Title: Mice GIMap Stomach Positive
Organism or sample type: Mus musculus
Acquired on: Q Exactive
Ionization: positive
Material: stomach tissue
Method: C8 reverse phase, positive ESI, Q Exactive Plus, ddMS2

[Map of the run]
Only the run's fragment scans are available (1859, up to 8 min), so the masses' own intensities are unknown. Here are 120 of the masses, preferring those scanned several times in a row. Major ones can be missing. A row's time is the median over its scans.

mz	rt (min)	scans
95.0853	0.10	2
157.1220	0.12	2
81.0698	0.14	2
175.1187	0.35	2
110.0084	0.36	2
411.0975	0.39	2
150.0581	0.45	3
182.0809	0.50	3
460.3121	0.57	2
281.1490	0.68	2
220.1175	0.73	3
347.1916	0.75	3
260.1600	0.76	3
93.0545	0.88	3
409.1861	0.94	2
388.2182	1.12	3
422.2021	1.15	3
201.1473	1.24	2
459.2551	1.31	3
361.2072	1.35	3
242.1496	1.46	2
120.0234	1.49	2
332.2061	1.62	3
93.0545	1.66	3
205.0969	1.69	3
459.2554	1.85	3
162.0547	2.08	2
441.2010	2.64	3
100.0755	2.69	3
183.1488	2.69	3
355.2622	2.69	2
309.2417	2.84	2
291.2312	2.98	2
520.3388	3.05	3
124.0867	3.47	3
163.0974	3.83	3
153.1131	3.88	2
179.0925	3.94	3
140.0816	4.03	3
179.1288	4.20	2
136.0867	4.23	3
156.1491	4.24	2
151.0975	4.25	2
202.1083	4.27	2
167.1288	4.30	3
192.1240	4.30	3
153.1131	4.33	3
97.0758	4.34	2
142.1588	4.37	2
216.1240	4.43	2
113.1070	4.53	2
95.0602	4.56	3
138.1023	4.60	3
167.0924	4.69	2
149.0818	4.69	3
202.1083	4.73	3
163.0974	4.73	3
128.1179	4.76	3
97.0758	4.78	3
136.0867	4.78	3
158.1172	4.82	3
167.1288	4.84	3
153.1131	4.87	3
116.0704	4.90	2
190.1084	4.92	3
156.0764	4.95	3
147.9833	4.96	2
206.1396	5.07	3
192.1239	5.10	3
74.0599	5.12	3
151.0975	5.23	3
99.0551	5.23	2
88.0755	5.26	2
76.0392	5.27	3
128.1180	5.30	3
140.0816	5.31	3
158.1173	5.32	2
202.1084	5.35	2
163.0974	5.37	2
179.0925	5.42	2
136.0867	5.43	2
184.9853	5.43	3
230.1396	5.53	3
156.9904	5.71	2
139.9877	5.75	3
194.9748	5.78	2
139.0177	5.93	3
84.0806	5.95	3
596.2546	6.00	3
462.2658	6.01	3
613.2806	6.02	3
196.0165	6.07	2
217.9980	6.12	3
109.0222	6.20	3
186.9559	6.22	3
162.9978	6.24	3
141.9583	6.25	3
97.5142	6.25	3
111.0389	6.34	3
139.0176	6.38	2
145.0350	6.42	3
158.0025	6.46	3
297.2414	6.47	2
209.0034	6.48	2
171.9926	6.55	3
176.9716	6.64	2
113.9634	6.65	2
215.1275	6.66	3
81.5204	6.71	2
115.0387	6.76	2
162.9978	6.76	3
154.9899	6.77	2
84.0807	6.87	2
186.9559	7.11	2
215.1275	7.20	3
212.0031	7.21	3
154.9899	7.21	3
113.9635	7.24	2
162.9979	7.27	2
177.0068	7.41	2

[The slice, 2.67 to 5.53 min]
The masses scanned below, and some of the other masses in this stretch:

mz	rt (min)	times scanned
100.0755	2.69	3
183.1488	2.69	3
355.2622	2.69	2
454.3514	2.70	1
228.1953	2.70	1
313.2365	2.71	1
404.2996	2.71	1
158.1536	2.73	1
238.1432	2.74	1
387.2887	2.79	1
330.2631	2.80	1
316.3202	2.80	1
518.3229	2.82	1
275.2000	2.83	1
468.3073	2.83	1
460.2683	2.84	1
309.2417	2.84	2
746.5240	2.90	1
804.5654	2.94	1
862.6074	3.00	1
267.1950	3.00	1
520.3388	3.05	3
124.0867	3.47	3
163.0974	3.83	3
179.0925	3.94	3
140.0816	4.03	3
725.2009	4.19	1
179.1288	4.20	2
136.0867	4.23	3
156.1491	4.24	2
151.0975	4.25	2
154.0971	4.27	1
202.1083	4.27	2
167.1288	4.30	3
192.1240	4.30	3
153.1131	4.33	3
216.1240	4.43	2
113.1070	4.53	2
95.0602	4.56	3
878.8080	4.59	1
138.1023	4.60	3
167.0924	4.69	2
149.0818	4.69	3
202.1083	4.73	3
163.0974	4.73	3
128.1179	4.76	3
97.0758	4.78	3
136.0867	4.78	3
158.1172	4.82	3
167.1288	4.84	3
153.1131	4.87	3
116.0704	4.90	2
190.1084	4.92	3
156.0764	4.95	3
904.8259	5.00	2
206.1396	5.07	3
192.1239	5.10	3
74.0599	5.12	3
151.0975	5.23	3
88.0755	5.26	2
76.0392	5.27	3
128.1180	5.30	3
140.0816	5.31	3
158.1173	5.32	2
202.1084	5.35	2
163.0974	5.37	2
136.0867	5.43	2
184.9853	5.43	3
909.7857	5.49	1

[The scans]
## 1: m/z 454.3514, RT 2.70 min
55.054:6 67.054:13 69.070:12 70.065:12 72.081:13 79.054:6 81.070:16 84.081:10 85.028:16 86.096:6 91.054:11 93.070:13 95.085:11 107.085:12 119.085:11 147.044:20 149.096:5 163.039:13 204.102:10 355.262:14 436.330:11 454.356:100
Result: Lipid: CAR 19:2;O (C26H47NO5, [M+H]+).
Fragment ions: m/z 55.054 C4H7+; m/z 67.054 C5H7+; m/z 69.070 C5H9+; m/z 70.065 C4H8N+; m/z 72.081 C4H10N+; m/z 79.054 C6H7+; m/z 81.070 C6H9+; m/z 84.081 C5H10N+; m/z 85.028 C4H5O2+; m/z 86.096 C5H12N+; m/z 91.054 C7H7+; m/z 93.070 C7H9+; m/z 95.085 C7H11+; m/z 107.085 C8H11+; m/z 119.085 C9H11+; m/z 147.044 C9H7O2+; m/z 149.096 C10H13O+; m/z 163.039 C9H7O3+; m/z 204.102 C12H14NO2+; m/z 355.262 C24H35O2+; m/z 454.356 C26H48NO5+ (precursor)

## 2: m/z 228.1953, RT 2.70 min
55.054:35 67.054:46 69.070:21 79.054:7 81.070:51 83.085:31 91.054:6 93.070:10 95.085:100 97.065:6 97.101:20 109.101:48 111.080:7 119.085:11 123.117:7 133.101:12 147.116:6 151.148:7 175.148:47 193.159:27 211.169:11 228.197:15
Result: Ion formula C13H26NO2+; adduct and structure open. Estimated probability 1.00. Likely class: Fatty Acyls.
Fragment ions: m/z 55.054 C4H7+; m/z 67.054 C5H7+; m/z 69.070 C5H9+; m/z 79.054 C6H7+; m/z 81.070 C6H9+; m/z 83.085 C6H11+; m/z 91.054 C7H7+; m/z 93.070 C7H9+; m/z 95.085 C7H11+; m/z 97.065 C6H9O+; m/z 97.101 C7H13+; m/z 109.101 C8H13+; m/z 111.080 C7H11O+; m/z 119.085 C9H11+; m/z 123.117 C9H15+; m/z 133.101 C10H13+; m/z 147.116 C11H15+; m/z 151.148 C11H19+ (C2H7NO2 lost); m/z 175.148 C13H19+ (2 H2O + NH3 lost); m/z 193.159 C13H21O+ (H2O + NH3 lost); m/z 211.169 C13H23O2+ (NH3 lost); m/z 228.197 C13H26NO2+ (precursor)

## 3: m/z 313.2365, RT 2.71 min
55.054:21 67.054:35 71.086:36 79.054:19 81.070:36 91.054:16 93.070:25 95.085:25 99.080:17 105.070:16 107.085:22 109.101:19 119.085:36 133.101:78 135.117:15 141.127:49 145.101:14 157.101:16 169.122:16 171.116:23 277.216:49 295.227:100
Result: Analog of FA 18:3;O; mass difference +18.0106, +H2O. 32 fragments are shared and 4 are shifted. Ion formula C18H33O4+. The scaffold is a hypothesis.
Fragment ions: m/z 55.054 C4H7+; m/z 67.054 C5H7+; m/z 71.086 C5H11+; m/z 79.054 C6H7+; m/z 81.070 C6H9+; m/z 91.054 C7H7+; m/z 93.070 C7H9+; m/z 95.085 C7H11+; m/z 99.080 C6H11O+; m/z 105.070 C8H9+; m/z 107.085 C8H11+; m/z 109.101 C8H13+; m/z 119.085 C9H11+; m/z 133.101 C10H13+; m/z 135.117 C10H15+; m/z 141.127 C9H17O+; m/z 145.101 C11H13+; m/z 169.122 C10H17O2+; m/z 171.116 C13H15+; m/z 277.216 C18H29O2+ (2 H2O lost); m/z 295.227 C18H31O3+ (H2O lost)

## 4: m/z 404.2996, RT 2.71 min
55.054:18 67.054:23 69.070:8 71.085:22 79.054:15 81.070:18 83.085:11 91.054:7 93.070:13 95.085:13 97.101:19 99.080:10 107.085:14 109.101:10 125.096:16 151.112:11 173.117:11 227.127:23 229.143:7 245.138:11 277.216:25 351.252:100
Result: C21H42NO6+; most likely C21H38O6 as [M+NH4]+. No structure assigned. Estimated probability 0.95.
Fragment ions: m/z 55.054 C4H7+; m/z 67.054 C5H7+; m/z 69.070 C5H9+; m/z 71.085 C5H11+; m/z 79.054 C6H7+; m/z 81.070 C6H9+; m/z 83.085 C6H11+; m/z 91.054 C7H7+; m/z 93.070 C7H9+; m/z 95.085 C7H11+; m/z 97.101 C7H13+; m/z 99.080 C6H11O+; m/z 107.085 C8H11+; m/z 109.101 C8H13+; m/z 125.096 C8H13O+; m/z 151.112 C10H15O+; m/z 173.117 C9H17O3+; m/z 229.143 C12H21O4+; m/z 245.138 C12H21O5+; m/z 277.216 C18H29O2+; m/z 351.252 C21H35O4+ (2 H2O + NH3 lost)

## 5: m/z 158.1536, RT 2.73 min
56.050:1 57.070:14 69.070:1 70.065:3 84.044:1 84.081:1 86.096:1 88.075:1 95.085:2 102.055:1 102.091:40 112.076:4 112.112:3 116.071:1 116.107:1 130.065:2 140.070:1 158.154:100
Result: C9H20NO+; most likely C9H19NO as [M+H]+. No structure assigned. Estimated probability 0.99.
Possible structures for C9H19NO [M+H]+ (probability): N,N-dibutylformamide, CCCCN(C=O)CCCC 0.12; N-(2-methylpropyl)pentanamide, CCCCC(=O)NCC(C)C 0.04; not listed 0.84
Fragment ions: m/z 57.070 C4H9+; m/z 70.065 C4H8N+ (C5H12O lost); m/z 102.091 C5H12NO+ (C4H8 lost); m/z 112.112 C7H14N+ (C2H6O lost); m/z 158.154 C9H20NO+ (precursor)

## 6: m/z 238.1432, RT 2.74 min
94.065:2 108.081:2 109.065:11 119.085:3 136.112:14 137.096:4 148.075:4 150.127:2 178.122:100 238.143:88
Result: C13H20NO3+; most likely C13H19NO3 as [M+H]+. No structure assigned. Estimated probability 0.88. Likely class: Azoles.
Fragment ions: m/z 109.065 C7H9O+; m/z 136.112 C9H14N+; m/z 137.096 C9H13O+; m/z 178.122 C11H16NO+ (C2H4O2 lost); m/z 238.143 C13H20NO3+ (precursor)

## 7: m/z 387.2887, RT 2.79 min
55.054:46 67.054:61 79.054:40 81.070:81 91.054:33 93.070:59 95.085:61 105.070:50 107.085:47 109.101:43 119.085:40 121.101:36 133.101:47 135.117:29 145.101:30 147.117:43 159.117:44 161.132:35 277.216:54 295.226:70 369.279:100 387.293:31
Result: Ion formula C25H39O3+; adduct and structure open. Estimated probability 0.99.
Fragment ions: m/z 55.054 C4H7+; m/z 67.054 C5H7+; m/z 79.054 C6H7+; m/z 81.070 C6H9+; m/z 91.054 C7H7+; m/z 93.070 C7H9+; m/z 95.085 C7H11+; m/z 105.070 C8H9+; m/z 107.085 C8H11+; m/z 109.101 C8H13+; m/z 119.085 C9H11+; m/z 121.101 C9H13+; m/z 133.101 C10H13+; m/z 135.117 C10H15+; m/z 145.101 C11H13+; m/z 147.117 C11H15+; m/z 159.117 C12H15+; m/z 161.132 C12H17+; m/z 277.216 C18H29O2+; m/z 295.226 C18H31O3+ (C7H8 lost); m/z 369.279 C25H37O2+ (H2O lost); m/z 387.293 C25H39O3+ (precursor)

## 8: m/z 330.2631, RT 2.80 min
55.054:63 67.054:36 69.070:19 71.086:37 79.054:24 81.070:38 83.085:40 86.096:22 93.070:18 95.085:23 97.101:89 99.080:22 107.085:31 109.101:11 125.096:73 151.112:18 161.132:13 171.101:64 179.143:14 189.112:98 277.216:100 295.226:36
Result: Ion formula C18H36NO4+; adduct and structure open. Estimated probability 1.00. Likely class: Fatty Acyls.
Fragment ions: m/z 55.054 C4H7+; m/z 67.054 C5H7+; m/z 69.070 C5H9+; m/z 71.086 C5H11+; m/z 79.054 C6H7+; m/z 81.070 C6H9+; m/z 83.085 C6H11+; m/z 93.070 C7H9+; m/z 95.085 C7H11+; m/z 97.101 C7H13+; m/z 99.080 C6H11O+; m/z 107.085 C8H11+; m/z 109.101 C8H13+; m/z 125.096 C8H13O+; m/z 151.112 C10H15O+; m/z 161.132 C12H17+; m/z 171.101 C9H15O3+; m/z 179.143 C12H19O+; m/z 189.112 C9H17O4+; m/z 277.216 C18H29O2+ (2 H2O + NH3 lost); m/z 295.226 C18H31O3+ (H2O + NH3 lost)

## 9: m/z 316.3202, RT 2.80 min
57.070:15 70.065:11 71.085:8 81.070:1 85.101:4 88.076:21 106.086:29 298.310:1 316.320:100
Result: Ion formula C19H42NO2+; adduct and structure open. Estimated probability 1.00.
Fragment ions: m/z 57.070 C4H9+; m/z 71.085 C5H11+; m/z 85.101 C6H13+; m/z 316.320 C19H42NO2+ (precursor)

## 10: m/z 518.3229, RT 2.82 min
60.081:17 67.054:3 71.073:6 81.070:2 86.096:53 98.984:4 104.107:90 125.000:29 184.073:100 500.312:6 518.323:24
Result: Fragments are those of a lysophosphatidylcholine. Mass fits LPC 18:3, C26H48NO7P, as [M+H]+.
Fragment ions: m/z 60.081 C3H10N+; m/z 86.096 C5H12N+; m/z 104.107 C5H14NO+; m/z 125.000 C2H6O4P+; m/z 184.073 C5H15NO4P+; m/z 500.312 C26H47NO6P+ (H2O lost); m/z 518.323 C26H49NO7P+ (precursor)

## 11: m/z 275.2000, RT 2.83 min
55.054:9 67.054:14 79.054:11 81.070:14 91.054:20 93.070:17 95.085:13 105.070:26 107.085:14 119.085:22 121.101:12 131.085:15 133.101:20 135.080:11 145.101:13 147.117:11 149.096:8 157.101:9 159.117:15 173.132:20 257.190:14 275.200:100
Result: Ion formula C18H27O2+; adduct and structure open. Estimated probability 1.00. Likely class: Fatty Acyls.
Fragment ions: m/z 55.054 C4H7+; m/z 67.054 C5H7+; m/z 79.054 C6H7+; m/z 81.070 C6H9+; m/z 91.054 C7H7+; m/z 93.070 C7H9+; m/z 95.085 C7H11+; m/z 105.070 C8H9+; m/z 107.085 C8H11+; m/z 119.085 C9H11+; m/z 121.101 C9H13+; m/z 131.085 C10H11+; m/z 133.101 C10H13+; m/z 135.080 C9H11O+; m/z 145.101 C11H13+; m/z 147.117 C11H15+; m/z 149.096 C10H13O+; m/z 157.101 C12H13+; m/z 159.117 C12H15+; m/z 173.132 C13H17+; m/z 257.190 C18H25O+ (H2O lost); m/z 275.200 C18H27O2+ (precursor)

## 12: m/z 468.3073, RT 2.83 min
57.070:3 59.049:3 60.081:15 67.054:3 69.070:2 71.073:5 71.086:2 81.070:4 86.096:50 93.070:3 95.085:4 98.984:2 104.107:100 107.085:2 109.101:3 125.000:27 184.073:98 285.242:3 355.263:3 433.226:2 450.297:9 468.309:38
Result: Lipid: LPC 14:0 (C22H46NO7P, [M+H]+).
Fragment ions: m/z 60.081 C3H10N+; m/z 81.070 C6H9+; m/z 86.096 C5H12N+; m/z 104.107 C5H14NO+; m/z 125.000 C2H6O4P+; m/z 184.073 C5H15NO4P+; m/z 450.297 C22H45NO6P+ (H2O lost); m/z 468.309 C22H47NO7P+ (precursor)

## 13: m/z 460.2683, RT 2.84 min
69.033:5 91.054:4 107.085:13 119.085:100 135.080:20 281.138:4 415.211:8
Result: The ion is best explained as C26H38NO6+.
Fragment ions: m/z 69.033 C4H5O+; m/z 107.085 C8H11+; m/z 119.085 C9H11+; m/z 135.080 C9H11O+; m/z 281.138 C15H21O5+; m/z 415.211 C24H31O6+ (C2H7N lost)

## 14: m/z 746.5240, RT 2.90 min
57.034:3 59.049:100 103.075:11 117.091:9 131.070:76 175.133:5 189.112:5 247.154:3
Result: Tentative composition C36H76NO14+. Estimated probability 0.78.
Fragment ions: m/z 59.049 C3H7O+; m/z 103.075 C5H11O2+; m/z 117.091 C6H13O2+; m/z 131.070 C6H11O3+; m/z 175.133 C9H19O3+; m/z 189.112 C9H17O4+

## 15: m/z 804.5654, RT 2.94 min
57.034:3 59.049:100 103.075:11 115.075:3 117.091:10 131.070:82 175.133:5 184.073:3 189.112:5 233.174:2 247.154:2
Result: Tentative composition C39H82NO15+. Estimated probability 0.69.
Possible structures for C39H78O15 [M+NH4]+ (probability): CC(O)COC(C)COC(C)COC(C)COC(C)COC(C)COC(C)COC(C)COC(C)COC(C)COC(C)COC(C)COC(C)C(=O)O (in silico) 0.11; CC(O)COC(C)COC(C)COC(C)COC(C)COC(C)COC(C)COC(C)COC(C)COC(C)COC(C)COC(C)COCCC(=O)O 0.06; not listed 0.83
Fragment ions: m/z 59.049 C3H7O+; m/z 103.075 C5H11O2+; m/z 117.091 C6H13O2+; m/z 131.070 C6H11O3+; m/z 175.133 C9H19O3+; m/z 189.112 C9H17O4+

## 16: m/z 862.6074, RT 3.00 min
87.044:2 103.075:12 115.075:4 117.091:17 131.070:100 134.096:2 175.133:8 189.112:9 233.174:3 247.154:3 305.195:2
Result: Tentative composition C42H88NO16+. Estimated probability 0.57.
Possible structures for C42H84O16 [M+NH4]+ (probability): CC(O)COC(C)COC(C)COC(C)COC(C)COC(C)COC(C)COC(C)COC(C)COC(C)COC(C)COC(C)COC(C)COC(C)C(=O)O (in silico) 0.08; CC(O)COC(C)COC(C)COC(C)COC(C)COC(C)COC(C)COC(C)COC(C)COC(C)COC(C)COC(C)COC(C)COCCC(=O)O 0.05; not listed 0.87
Fragment ions: m/z 103.075 C5H11O2+; m/z 117.091 C6H13O2+; m/z 131.070 C6H11O3+; m/z 175.133 C9H19O3+; m/z 189.112 C9H17O4+

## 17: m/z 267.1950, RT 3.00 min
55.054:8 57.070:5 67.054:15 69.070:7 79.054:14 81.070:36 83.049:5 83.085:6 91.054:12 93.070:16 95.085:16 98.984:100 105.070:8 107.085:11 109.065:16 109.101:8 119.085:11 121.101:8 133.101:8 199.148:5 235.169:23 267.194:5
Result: Ion formula C16H27O3+; adduct and structure open. Estimated probability 1.00.
Fragment ions: m/z 55.054 C4H7+; m/z 57.070 C4H9+; m/z 67.054 C5H7+; m/z 69.070 C5H9+; m/z 79.054 C6H7+; m/z 81.070 C6H9+; m/z 83.049 C5H7O+; m/z 83.085 C6H11+; m/z 91.054 C7H7+; m/z 93.070 C7H9+; m/z 95.085 C7H11+; m/z 105.070 C8H9+; m/z 107.085 C8H11+; m/z 109.065 C7H9O+; m/z 109.101 C8H13+; m/z 119.085 C9H11+; m/z 121.101 C9H13+; m/z 133.101 C10H13+; m/z 199.148 C15H19+; m/z 235.169 C15H23O2+ (CH4O lost); m/z 267.194 C16H27O3+ (precursor)

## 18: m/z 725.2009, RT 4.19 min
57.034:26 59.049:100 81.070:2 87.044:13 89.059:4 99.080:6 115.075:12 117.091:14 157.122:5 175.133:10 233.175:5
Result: Tentative formulas, best first: C43H33O11+ 0.51. If right, neutral C43H32O11, [M+H]+. If C43H33O11+: fragments: 117.091 C6H13O2+, 115.075 C6H11O2+, 99.080 C6H11O+, 87.044 C4H7O2+, 59.049 C3H7O+, 57.034 C3H5O+.

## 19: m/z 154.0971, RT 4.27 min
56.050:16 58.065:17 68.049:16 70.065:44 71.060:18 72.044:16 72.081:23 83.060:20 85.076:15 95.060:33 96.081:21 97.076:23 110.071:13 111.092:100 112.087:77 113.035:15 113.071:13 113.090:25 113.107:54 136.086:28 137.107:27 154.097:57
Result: C7H12N3O+; most likely C7H11N3O as [M+H]+. No structure assigned. Estimated probability 0.88.
Possible structures for C7H11N3O [M+H]+ (probability): N-Acetylhistamine, CC(=O)NCCc1c[nH]cn1 0.37; not listed 0.63
Fragment ions: m/z 56.050 C3H6N+ (C4H6N2O lost); m/z 58.065 C3H8N+ (C4H4N2O lost); m/z 68.049 C4H6N+ (C3H6N2O lost); m/z 70.065 C4H8N+ (C3H4N2O lost); m/z 71.060 C3H7N2+ (C4H5NO lost); m/z 72.044 C3H6NO+ (C4H6N2 lost); m/z 72.081 C4H10N+ (C3H2N2O lost); m/z 83.060 C4H7N2+ (C3H5NO lost); m/z 85.076 C4H9N2+ (C3H3NO lost); m/z 95.060 C5H7N2+ (C2H5NO lost); m/z 96.081 C6H10N+ (CH2N2O lost); m/z 97.076 C5H9N2+ (C2H3NO lost); m/z 110.071 C5H8N3+ (C2H4O lost); m/z 111.092 C6H11N2+ (HNCO lost); m/z 112.087 C5H10N3+ (C2H2O lost); m/z 113.071 C5H9N2O+ (C2H3N lost); m/z 136.086 C7H10N3+ (H2O lost); m/z 154.097 C7H12N3O+ (precursor)

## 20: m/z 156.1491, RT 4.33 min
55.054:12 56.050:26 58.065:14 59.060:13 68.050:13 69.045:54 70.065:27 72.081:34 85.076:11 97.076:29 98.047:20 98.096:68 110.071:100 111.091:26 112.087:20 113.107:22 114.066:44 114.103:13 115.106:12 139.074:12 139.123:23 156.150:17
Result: C8H18N3+; most likely C8H17N3 as [M+H]+. No structure assigned. Estimated probability 0.81.
Fragment ions: m/z 55.054 C4H7+; m/z 56.050 C3H6N+; m/z 58.065 C3H8N+ (C5H10N2 lost); m/z 59.060 C2H7N2+ (C6H11N lost); m/z 68.050 C4H6N+ (C4H12N2 lost); m/z 69.045 C3H5N2+ (C5H13N lost); m/z 70.065 C4H8N+ (C4H10N2 lost); m/z 72.081 C4H10N+ (C4H8N2 lost); m/z 85.076 C4H9N2+ (C4H9N lost); m/z 97.076 C5H9N2+ (C3H9N lost); m/z 98.096 C6H12N+ (C2H6N2 lost); m/z 111.091 C6H11N2+ (C2H7N lost); m/z 112.087 C5H10N3+ (C3H8 lost); m/z 113.107 C6H13N2+ (C2H5N lost); m/z 114.103 C5H12N3+ (C3H6 lost); m/z 139.123 C8H15N2+ (NH3 lost); m/z 156.150 C8H18N3+ (precursor)

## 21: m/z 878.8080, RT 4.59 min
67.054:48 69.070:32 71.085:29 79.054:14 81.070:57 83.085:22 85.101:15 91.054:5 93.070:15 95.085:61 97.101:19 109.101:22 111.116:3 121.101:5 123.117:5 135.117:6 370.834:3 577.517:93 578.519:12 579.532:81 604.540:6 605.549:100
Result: By mass alone: 135.117 C10H15+, 123.117 C9H15+, 109.101 C8H13+, 97.101 C7H13+, 95.085 C7H11+, 93.070 C7H9+, 85.101 C6H13+, 83.085 C6H11+, 81.070 C6H9+, 79.054 C6H7+, 71.085 C5H11+, 69.070 C5H9+, 67.054 C5H7+.

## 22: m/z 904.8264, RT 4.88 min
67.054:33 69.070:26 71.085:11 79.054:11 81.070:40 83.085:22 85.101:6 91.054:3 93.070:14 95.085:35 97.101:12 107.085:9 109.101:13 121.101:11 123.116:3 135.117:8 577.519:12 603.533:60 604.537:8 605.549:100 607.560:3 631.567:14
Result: By mass alone: 135.117 C10H15+, 121.101 C9H13+, 109.101 C8H13+, 107.085 C8H11+, 97.101 C7H13+, 95.085 C7H11+, 93.070 C7H9+, 85.101 C6H13+, 83.085 C6H11+, 81.070 C6H9+, 79.054 C6H7+, 71.085 C5H11+, 69.070 C5H9+, 67.054 C5H7+.

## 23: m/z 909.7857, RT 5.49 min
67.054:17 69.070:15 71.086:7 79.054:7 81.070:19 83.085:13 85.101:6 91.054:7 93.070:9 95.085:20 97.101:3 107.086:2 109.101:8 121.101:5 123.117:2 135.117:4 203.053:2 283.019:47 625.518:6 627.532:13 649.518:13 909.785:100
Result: Tentative composition C57H106NaO6+. Estimated probability 0.67.
Fragment ions: m/z 67.054 C5H7+; m/z 69.070 C5H9+; m/z 71.086 C5H11+; m/z 79.054 C6H7+; m/z 81.070 C6H9+; m/z 83.085 C6H11+; m/z 85.101 C6H13+; m/z 91.054 C7H7+; m/z 93.070 C7H9+; m/z 95.085 C7H11+; m/z 97.101 C7H13+; m/z 107.086 C8H11+; m/z 109.101 C8H13+; m/z 121.101 C9H13+; m/z 123.117 C9H15+; m/z 135.117 C10H15+; m/z 909.785 C57H106NaO6+ (precursor)

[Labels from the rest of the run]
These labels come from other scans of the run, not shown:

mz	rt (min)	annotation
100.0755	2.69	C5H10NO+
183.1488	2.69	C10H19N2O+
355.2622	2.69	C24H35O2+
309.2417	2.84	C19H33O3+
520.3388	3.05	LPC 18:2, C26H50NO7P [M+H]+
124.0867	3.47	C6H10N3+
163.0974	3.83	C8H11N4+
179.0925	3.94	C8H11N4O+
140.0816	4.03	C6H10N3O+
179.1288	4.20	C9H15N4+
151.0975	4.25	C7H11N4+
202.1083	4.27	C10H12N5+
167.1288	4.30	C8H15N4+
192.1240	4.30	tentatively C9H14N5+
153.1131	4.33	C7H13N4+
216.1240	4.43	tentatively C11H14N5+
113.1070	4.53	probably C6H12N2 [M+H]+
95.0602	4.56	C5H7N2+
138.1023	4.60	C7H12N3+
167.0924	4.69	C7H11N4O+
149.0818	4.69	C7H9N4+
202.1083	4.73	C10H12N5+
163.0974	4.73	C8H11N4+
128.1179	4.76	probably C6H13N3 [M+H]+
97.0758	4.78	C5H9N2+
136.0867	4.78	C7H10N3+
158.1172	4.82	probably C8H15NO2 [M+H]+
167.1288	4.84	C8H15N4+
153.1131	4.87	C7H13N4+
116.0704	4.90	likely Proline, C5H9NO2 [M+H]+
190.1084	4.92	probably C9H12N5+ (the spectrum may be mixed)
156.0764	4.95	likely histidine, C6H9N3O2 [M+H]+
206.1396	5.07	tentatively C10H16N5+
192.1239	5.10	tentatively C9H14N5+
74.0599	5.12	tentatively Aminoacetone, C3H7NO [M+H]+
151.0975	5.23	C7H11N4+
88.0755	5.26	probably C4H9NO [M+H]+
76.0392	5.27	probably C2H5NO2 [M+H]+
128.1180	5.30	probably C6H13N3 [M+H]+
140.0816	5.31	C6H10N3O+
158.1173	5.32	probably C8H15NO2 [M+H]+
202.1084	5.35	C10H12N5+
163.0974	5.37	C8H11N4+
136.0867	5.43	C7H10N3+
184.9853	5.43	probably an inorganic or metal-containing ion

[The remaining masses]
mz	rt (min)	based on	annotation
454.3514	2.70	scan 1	CAR 19:2;O, C26H47NO5 [M+H]+
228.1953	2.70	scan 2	C13H26NO2+
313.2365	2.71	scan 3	C18H33O4+
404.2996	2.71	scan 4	probably C21H38O6 [M+NH4]+
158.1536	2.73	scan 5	probably C9H19NO [M+H]+
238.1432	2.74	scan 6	probably C13H19NO3 [M+H]+
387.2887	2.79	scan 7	C25H39O3+
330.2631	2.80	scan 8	C18H36NO4+
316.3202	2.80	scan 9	C19H42NO2+
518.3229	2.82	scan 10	LPC 18:3, C26H48NO7P [M+H]+
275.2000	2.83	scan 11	C18H27O2+
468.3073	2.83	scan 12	LPC 14:0, C22H46NO7P [M+H]+
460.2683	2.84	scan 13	C26H38NO6+
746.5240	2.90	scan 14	tentatively C36H76NO14+
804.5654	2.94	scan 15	tentatively C39H82NO15+
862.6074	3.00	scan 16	tentatively C42H88NO16+
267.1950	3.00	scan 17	C16H27O3+
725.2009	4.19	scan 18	no label
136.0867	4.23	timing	probably [M+H-H2O]+ of the molecule that gives 154.0971 (C7H11N3O)
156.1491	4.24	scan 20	probably C8H17N3 [M+H]+
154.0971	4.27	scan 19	probably C7H11N3O [M+H]+
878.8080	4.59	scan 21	no label
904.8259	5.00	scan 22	no label
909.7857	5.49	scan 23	tentatively C57H106NaO6+

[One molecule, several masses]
- At 4.27 min, 2 masses probably come from one molecule, C7H11N3O: 154.0971 [M+H]+ and 136.0867 [M+H-H2O]+.